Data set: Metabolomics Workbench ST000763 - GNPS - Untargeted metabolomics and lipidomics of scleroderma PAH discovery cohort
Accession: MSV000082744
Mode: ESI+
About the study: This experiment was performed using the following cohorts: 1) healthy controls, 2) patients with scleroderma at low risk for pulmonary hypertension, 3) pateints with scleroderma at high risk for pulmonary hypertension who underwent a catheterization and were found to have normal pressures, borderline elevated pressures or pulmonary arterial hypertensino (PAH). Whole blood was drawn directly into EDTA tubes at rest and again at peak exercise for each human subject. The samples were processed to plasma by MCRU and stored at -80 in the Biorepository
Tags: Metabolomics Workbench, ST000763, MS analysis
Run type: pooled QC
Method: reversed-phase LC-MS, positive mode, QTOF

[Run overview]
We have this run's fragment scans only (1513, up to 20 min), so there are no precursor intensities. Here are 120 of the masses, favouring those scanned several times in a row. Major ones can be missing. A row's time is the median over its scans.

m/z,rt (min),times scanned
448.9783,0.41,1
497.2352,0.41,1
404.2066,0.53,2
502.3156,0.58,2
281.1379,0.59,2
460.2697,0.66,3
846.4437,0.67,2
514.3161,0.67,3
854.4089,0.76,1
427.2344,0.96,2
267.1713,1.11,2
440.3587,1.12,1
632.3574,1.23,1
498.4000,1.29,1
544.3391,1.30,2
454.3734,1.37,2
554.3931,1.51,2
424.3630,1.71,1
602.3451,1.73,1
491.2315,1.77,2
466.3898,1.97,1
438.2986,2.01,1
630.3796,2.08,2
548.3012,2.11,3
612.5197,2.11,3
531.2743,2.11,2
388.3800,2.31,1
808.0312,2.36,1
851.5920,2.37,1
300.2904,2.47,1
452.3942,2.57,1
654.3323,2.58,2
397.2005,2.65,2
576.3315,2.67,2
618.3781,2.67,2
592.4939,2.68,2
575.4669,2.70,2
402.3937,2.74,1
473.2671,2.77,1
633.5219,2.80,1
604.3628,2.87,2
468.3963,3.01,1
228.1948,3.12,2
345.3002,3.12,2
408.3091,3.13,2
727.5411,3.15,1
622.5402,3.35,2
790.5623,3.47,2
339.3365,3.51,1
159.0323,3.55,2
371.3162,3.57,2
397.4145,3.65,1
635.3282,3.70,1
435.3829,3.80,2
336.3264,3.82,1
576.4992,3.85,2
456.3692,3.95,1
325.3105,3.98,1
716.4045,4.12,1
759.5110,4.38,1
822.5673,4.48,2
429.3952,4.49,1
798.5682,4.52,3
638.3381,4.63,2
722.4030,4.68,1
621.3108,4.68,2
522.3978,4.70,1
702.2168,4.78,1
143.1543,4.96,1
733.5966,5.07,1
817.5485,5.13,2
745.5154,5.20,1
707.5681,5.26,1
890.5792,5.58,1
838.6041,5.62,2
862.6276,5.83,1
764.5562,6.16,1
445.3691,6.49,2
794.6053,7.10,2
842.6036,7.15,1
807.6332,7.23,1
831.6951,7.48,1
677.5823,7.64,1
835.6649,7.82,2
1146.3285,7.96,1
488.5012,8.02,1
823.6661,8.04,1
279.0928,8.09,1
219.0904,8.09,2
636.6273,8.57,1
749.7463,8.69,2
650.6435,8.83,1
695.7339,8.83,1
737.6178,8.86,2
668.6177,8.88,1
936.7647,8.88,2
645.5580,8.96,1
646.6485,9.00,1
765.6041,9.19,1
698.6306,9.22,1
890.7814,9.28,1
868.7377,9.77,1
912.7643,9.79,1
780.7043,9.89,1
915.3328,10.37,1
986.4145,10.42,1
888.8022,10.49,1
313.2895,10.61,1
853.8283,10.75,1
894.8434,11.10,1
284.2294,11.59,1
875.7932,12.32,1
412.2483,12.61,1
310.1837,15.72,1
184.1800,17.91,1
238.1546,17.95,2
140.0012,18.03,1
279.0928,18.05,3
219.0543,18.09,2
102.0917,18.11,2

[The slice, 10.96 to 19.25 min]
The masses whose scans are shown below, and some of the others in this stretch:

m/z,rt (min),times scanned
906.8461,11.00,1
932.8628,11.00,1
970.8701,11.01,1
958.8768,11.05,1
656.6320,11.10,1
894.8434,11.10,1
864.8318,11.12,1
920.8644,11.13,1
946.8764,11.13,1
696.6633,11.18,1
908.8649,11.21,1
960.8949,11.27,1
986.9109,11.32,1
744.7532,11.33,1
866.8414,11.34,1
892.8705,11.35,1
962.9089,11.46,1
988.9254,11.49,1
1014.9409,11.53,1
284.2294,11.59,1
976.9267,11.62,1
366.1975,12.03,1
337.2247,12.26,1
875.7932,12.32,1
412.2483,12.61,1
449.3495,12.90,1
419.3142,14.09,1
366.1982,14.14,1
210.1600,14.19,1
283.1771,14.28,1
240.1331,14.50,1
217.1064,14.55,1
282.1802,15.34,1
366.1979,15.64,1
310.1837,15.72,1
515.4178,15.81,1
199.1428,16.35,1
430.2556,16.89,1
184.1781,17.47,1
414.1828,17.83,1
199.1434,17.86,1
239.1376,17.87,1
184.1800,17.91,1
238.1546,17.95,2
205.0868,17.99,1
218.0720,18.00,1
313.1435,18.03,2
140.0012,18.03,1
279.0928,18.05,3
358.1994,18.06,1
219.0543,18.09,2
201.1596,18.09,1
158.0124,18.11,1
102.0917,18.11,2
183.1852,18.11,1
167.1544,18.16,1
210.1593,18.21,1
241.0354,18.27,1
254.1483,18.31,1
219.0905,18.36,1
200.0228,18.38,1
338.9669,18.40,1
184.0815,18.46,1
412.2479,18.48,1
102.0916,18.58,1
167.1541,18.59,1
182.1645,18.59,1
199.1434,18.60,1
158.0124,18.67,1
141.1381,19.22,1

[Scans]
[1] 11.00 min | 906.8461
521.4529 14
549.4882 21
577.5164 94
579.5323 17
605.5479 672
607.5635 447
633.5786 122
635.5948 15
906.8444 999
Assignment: Level 3: TG 54:1 | C57H108O6 | [M+NH4]+.
Assigned peaks:
  605.5479 = C39H73O4+
  607.5635 = C39H75O4+
  906.8444 = C57H112NO6+ (precursor)

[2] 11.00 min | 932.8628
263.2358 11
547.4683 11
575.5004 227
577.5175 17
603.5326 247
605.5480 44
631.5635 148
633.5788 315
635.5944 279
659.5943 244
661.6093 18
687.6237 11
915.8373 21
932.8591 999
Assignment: triacylglycerol; TG 56:2; C59H110O6; [M+NH4]+.
Assigned peaks:
  577.5175 = C37H69O4+
  603.5326 = C39H71O4+
  605.5480 = C39H73O4+
  631.5635 = C41H75O4+
  915.8373 = C59H111O6+ loss of NH3
  932.8591 = C59H114NO6+ (precursor)

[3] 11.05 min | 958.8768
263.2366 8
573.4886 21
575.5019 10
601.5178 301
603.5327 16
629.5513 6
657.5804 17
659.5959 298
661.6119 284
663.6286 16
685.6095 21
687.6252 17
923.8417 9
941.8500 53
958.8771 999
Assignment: Level 3: TG 58:3 | C61H112O6 | [M+NH4]+. Sum composition; the individual chains are not resolved.
Assigned peaks:
  573.4886 = C37H65O4+
  601.5178 = C39H69O4+
  603.5327 = C39H71O4+
  657.5804 = C43H77O4+
  659.5959 = C43H79O4+
  661.6119 = C43H81O4+
  663.6286 = C43H83O4+
  941.8500 = C61H113O6+ loss of NH3
  958.8771 = C61H116NO6+ (precursor)

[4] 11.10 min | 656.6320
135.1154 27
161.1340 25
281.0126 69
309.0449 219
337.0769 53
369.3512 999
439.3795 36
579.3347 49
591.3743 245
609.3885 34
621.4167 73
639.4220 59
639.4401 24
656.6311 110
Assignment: Fragments are those of a cholesteryl ester. Mass fits CE 17:0, C44H78O2, as [M+NH4]+.
Assigned peaks:
  369.3512 = C27H45+
  656.6311 = C44H82NO2+ (precursor)

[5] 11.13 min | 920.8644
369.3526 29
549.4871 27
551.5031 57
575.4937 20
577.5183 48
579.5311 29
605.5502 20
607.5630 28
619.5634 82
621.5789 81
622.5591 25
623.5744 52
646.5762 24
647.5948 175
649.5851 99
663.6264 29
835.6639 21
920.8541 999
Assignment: [M+NH4]+ of TG 55:1, C58H110O6 (rule-based lipid annotation).
Assigned peaks:
  369.3526 = C27H45+
  549.4871 = C35H65O4+
  551.5031 = C35H67O4+
  577.5183 = C37H69O4+
  605.5502 = C39H73O4+
  619.5634 = C40H75O4+
  621.5789 = C40H77O4+
  647.5948 = C42H79O4+
  663.6264 = C43H83O4+
  920.8541 = C58H114NO6+ (precursor)

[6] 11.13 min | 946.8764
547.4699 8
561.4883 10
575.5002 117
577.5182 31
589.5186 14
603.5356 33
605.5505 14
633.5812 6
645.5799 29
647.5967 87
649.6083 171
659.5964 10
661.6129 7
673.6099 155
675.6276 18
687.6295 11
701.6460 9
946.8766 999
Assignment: triacylglycerol; TG 57:2; C60H112O6; [M+NH4]+.
Assigned peaks:
  547.4699 = C35H63O4+
  561.4883 = C36H65O4+
  577.5182 = C37H69O4+
  589.5186 = C38H69O4+
  603.5356 = C39H71O4+
  605.5505 = C39H73O4+
  645.5799 = C42H77O4+
  647.5967 = C42H79O4+
  659.5964 = C43H79O4+
  661.6129 = C43H81O4+
  675.6276 = C44H83O4+
  687.6295 = C45H83O4+
  701.6460 = C46H85O4+
  946.8766 = C60H116NO6+ (precursor)

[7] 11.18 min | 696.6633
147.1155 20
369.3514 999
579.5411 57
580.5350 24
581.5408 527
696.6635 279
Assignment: Fragments are those of a cholesteryl ester. Mass fits CE 20:1, C47H82O2, as [M+NH4]+.
Assigned peaks:
  369.3514 = C27H45+
  696.6635 = C47H86NO2+ (precursor)

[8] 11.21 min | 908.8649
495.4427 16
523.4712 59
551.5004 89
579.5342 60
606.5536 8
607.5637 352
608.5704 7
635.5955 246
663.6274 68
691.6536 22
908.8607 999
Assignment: Lipid: TG 54:0 (C57H110O6, [M+NH4]+).
Assigned peaks:
  495.4427 = C31H59O4+
  523.4712 = C33H63O4+
  579.5342 = C37H71O4+
  607.5637 = C39H75O4+
  635.5955 = C41H79O4+
  663.6274 = C43H83O4+
  908.8607 = C57H114NO6+ (precursor)

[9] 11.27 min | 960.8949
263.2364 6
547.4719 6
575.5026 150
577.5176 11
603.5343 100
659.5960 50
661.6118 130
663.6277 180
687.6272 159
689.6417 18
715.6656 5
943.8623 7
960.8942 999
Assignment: Level 3: TG 58:2 | C61H114O6 | [M+NH4]+.
Assigned peaks:
  575.5026 = C37H67O4+
  577.5176 = C37H69O4+
  603.5343 = C39H71O4+
  659.5960 = C43H79O4+
  661.6118 = C43H81O4+
  663.6277 = C43H83O4+
  687.6272 = C45H83O4+
  689.6417 = C45H85O4+
  960.8942 = C61H118NO6+ (precursor)

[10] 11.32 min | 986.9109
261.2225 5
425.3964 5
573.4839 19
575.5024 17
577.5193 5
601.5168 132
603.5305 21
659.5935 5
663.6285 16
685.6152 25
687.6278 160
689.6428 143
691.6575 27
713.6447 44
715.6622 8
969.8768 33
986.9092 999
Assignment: The ion is C63H120NO6+. Class: Glycerolipids.
Assigned peaks:
  575.5024 = C37H67O4+
  601.5168 = C39H69O4+
  663.6285 = C43H83O4+
  685.6152 = C45H81O4+
  687.6278 = C45H83O4+
  689.6428 = C45H85O4+
  691.6575 = C45H87O4+
  713.6447 = C47H85O4+
  715.6622 = C47H87O4+
  986.9092 = C63H120NO6+ (precursor)

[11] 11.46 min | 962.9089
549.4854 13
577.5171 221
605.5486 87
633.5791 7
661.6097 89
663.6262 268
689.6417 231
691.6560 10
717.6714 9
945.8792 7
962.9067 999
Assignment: triacylglycerol; TG 58:1; C61H116O6; [M+NH4]+.
Assigned peaks:
  549.4854 = C35H65O4+
  577.5171 = C37H69O4+
  605.5486 = C39H73O4+
  663.6262 = C43H83O4+
  689.6417 = C45H85O4+
  962.9067 = C61H120NO6+ (precursor)

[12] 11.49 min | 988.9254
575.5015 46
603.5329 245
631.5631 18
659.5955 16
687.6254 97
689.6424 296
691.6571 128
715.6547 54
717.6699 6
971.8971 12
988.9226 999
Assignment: triacylglycerol; TG 60:2; C63H118O6; [M+NH4]+.
Assigned peaks:
  575.5015 = C37H67O4+
  603.5329 = C39H71O4+
  659.5955 = C43H79O4+
  689.6424 = C45H85O4+
  691.6571 = C45H87O4+
  971.8971 = C63H119O6+ loss of NH3
  988.9226 = C63H122NO6+ (precursor)

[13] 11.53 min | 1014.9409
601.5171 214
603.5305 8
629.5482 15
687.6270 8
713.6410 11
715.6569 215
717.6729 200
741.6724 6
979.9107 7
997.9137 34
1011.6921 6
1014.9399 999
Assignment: Lipid: TG 62:3 (C65H120O6, [M+NH4]+).
Assigned peaks:
  601.5171 = C39H69O4+
  629.5482 = C41H73O4+
  715.6569 = C47H87O4+
  717.6729 = C47H89O4+
  997.9137 = C65H121O6+ loss of NH3
  1014.9399 = C65H124NO6+ (precursor)

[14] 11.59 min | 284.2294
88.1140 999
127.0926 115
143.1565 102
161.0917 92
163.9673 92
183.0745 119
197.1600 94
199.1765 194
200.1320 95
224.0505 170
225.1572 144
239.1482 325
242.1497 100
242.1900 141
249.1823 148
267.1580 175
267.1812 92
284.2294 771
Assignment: Losses from the precursor: C3H9N to 225.1572.

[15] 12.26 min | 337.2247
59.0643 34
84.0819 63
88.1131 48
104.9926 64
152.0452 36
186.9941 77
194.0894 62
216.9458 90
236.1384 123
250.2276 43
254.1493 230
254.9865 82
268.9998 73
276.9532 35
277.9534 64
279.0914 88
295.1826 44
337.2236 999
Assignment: Fragments with one fitting formula: 152.0452 C6H6N3O2+.

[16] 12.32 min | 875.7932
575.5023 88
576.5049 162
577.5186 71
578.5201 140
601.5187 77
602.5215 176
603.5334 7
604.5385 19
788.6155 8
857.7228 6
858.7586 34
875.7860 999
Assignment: Ion formula probably C55H104NO6+. The selected precursor is its M+1 isotope peak.

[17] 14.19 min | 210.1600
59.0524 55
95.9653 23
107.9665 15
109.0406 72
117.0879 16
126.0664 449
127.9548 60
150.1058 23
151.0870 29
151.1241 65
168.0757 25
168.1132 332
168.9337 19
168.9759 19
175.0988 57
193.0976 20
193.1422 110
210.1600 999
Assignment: Ion formula probably C11H20N3O+. The call may need more than this one scan.
Assigned peaks:
  109.0406 = C5H5N2O+ loss of C6H15N
  126.0664 = C5H8N3O+ loss of C6H12
  151.0870 = C8H11N2O+ loss of C3H9N
  151.1241 = C9H15N2+ loss of C2H5NO
  168.1132 = C8H14N3O+ loss of C3H6
  210.1600 = C11H20N3O+ (precursor)

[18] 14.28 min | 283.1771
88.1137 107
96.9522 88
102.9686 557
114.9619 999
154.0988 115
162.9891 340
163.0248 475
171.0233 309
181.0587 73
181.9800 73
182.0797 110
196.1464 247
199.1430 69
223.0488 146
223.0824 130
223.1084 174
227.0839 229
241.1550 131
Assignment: No annotation.

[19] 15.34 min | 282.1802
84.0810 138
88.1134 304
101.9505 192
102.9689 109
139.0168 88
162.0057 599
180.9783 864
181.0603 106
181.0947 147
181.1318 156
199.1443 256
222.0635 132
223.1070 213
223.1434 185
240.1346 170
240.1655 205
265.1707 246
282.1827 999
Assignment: Losses from the precursor: C3H6 to 240.1346, C3H9N to 223.1070. Fragments with one fitting formula: 84.0810 C5H10N+.

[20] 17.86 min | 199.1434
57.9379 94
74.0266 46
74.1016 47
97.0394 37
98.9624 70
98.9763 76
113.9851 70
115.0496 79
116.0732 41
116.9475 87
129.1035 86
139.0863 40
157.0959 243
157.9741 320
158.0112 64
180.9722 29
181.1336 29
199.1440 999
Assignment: Ion formula probably C10H19N2O2+. A better scan would help confirm this.

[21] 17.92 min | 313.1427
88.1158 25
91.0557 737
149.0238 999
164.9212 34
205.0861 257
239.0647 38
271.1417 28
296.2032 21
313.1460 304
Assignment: [M+H]+ of C19H20O4; probably Benzyl butyl phthalate, CCCCOC(=O)c1ccccc1C(=O)OCc1ccccc1 or a near isomer. Class: Benzene and substituted derivatives. A better scan would help confirm this.
Assigned peaks:
  149.0238 = C8H5O3+ loss of C11H16O
  205.0861 = C12H13O3+ loss of C7H8O
  313.1460 = C19H21O4+ (precursor)

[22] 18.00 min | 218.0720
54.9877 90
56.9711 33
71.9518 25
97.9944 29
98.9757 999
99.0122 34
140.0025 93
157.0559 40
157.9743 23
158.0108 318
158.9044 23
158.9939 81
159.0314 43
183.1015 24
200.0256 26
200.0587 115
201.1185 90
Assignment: Probably not a sample metabolite as such: calcium adduct ion, CaC7H16NO4+.

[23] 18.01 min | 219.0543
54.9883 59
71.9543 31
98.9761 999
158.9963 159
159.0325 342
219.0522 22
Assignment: Reads as metal adduct ion.

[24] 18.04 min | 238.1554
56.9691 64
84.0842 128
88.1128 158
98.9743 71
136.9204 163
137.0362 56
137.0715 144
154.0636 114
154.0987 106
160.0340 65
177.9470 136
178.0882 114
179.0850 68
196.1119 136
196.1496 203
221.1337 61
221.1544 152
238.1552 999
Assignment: Ion formula probably C12H20N3O2+. Another ion of the same compound would help confirm this.

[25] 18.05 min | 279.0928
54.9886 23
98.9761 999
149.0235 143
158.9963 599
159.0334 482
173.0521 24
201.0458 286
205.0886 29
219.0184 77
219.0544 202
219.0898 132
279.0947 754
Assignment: The ion is C18H16OP+. Much of the strong signal is not assigned to this ion.

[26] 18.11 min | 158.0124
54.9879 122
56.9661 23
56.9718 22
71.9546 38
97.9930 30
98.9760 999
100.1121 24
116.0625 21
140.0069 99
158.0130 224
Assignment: Reads as inorganic or metal-containing ion.

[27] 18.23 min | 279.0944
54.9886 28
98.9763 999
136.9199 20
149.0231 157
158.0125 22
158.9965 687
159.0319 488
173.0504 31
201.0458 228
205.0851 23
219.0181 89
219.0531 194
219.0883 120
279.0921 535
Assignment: The ion is C18H16OP+. Much of the strong signal is not assigned to this ion.

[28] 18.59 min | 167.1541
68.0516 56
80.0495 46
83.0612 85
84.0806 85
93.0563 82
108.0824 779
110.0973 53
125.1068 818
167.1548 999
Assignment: The ion is C10H19N2+.
Assigned peaks:
  80.0495 = C5H6N+ loss of C5H13N
  83.0612 = C4H7N2+ loss of C6H12
  84.0806 = C5H10N+ loss of C5H9N
  110.0973 = C7H12N+ loss of C3H7N
  125.1068 = C7H13N2+ loss of C3H6
  167.1548 = C10H19N2+ (precursor)

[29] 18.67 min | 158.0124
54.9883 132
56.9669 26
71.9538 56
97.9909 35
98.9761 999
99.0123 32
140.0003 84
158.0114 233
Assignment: Reads as inorganic or metal-containing ion.

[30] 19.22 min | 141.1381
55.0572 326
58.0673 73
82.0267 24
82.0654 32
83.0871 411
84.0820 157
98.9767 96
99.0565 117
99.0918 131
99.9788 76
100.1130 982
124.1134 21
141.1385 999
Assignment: Ion formula probably C8H17N2+.
Assigned peaks:
  99.0918 = C5H11N2+ loss of C3H6
  100.1130 = C6H14N+ loss of C2H3N
  141.1385 = C8H17N2+ (precursor)

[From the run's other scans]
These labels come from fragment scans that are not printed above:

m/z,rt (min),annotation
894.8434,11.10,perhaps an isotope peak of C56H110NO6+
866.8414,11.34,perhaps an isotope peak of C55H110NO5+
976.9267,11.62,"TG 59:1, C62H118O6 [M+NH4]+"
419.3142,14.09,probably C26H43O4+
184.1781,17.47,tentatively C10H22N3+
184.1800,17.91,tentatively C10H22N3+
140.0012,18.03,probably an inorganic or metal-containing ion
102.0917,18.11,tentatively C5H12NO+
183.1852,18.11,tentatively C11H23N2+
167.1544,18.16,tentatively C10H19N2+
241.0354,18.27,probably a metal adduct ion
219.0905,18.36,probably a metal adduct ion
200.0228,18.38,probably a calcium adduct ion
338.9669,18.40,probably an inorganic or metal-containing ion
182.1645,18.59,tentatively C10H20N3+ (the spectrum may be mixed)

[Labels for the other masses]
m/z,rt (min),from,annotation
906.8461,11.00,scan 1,"TG 54:1, C57H108O6 [M+NH4]+"
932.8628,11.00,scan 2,"TG 56:2, C59H110O6 [M+NH4]+"
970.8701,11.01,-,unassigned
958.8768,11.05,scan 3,"TG 58:3, C61H112O6 [M+NH4]+"
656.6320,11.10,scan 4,"CE 17:0, C44H78O2 [M+NH4]+"
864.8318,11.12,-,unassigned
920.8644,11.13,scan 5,"TG 55:1, C58H110O6 [M+NH4]+"
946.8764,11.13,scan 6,"TG 57:2, C60H112O6 [M+NH4]+"
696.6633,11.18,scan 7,"CE 20:1, C47H82O2 [M+NH4]+"
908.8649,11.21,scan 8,"TG 54:0, C57H110O6 [M+NH4]+"
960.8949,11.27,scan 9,"TG 58:2, C61H114O6 [M+NH4]+"
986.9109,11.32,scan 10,C63H120NO6+
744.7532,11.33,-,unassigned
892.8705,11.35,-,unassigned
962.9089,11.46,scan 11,"TG 58:1, C61H116O6 [M+NH4]+"
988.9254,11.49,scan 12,"TG 60:2, C63H118O6 [M+NH4]+"
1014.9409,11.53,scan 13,"TG 62:3, C65H120O6 [M+NH4]+"
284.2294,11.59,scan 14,unassigned
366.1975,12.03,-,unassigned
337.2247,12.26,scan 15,unassigned
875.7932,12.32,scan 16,perhaps an isotope peak of C55H104NO6+
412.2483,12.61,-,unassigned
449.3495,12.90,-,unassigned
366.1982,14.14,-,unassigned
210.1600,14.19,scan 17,tentatively C11H20N3O+
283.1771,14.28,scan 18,unassigned
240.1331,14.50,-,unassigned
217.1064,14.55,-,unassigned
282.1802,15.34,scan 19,unassigned
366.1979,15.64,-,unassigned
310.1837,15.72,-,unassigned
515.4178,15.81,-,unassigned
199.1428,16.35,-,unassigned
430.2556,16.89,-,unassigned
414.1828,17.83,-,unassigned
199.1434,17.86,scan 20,tentatively C10H19N2O2+
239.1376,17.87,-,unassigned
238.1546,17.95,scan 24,tentatively C12H20N3O2+
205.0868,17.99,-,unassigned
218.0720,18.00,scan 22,probably a calcium adduct ion
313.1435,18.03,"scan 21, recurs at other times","likely Benzyl butyl phthalate or an isomer, C19H20O4 [M+H]+, usually a lab contaminant (perhaps background, or a peak's tail)"
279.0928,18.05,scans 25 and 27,probably C18H16OP+ (the spectrum may be mixed)
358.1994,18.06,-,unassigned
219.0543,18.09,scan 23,probably a metal adduct ion
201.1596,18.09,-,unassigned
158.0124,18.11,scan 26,probably an inorganic or metal-containing ion
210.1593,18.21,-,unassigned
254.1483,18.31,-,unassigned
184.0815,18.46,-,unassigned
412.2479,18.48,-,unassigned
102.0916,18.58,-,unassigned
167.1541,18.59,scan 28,C10H19N2+
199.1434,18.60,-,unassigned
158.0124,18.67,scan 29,probably an inorganic or metal-containing ion
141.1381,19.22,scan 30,tentatively C8H17N2+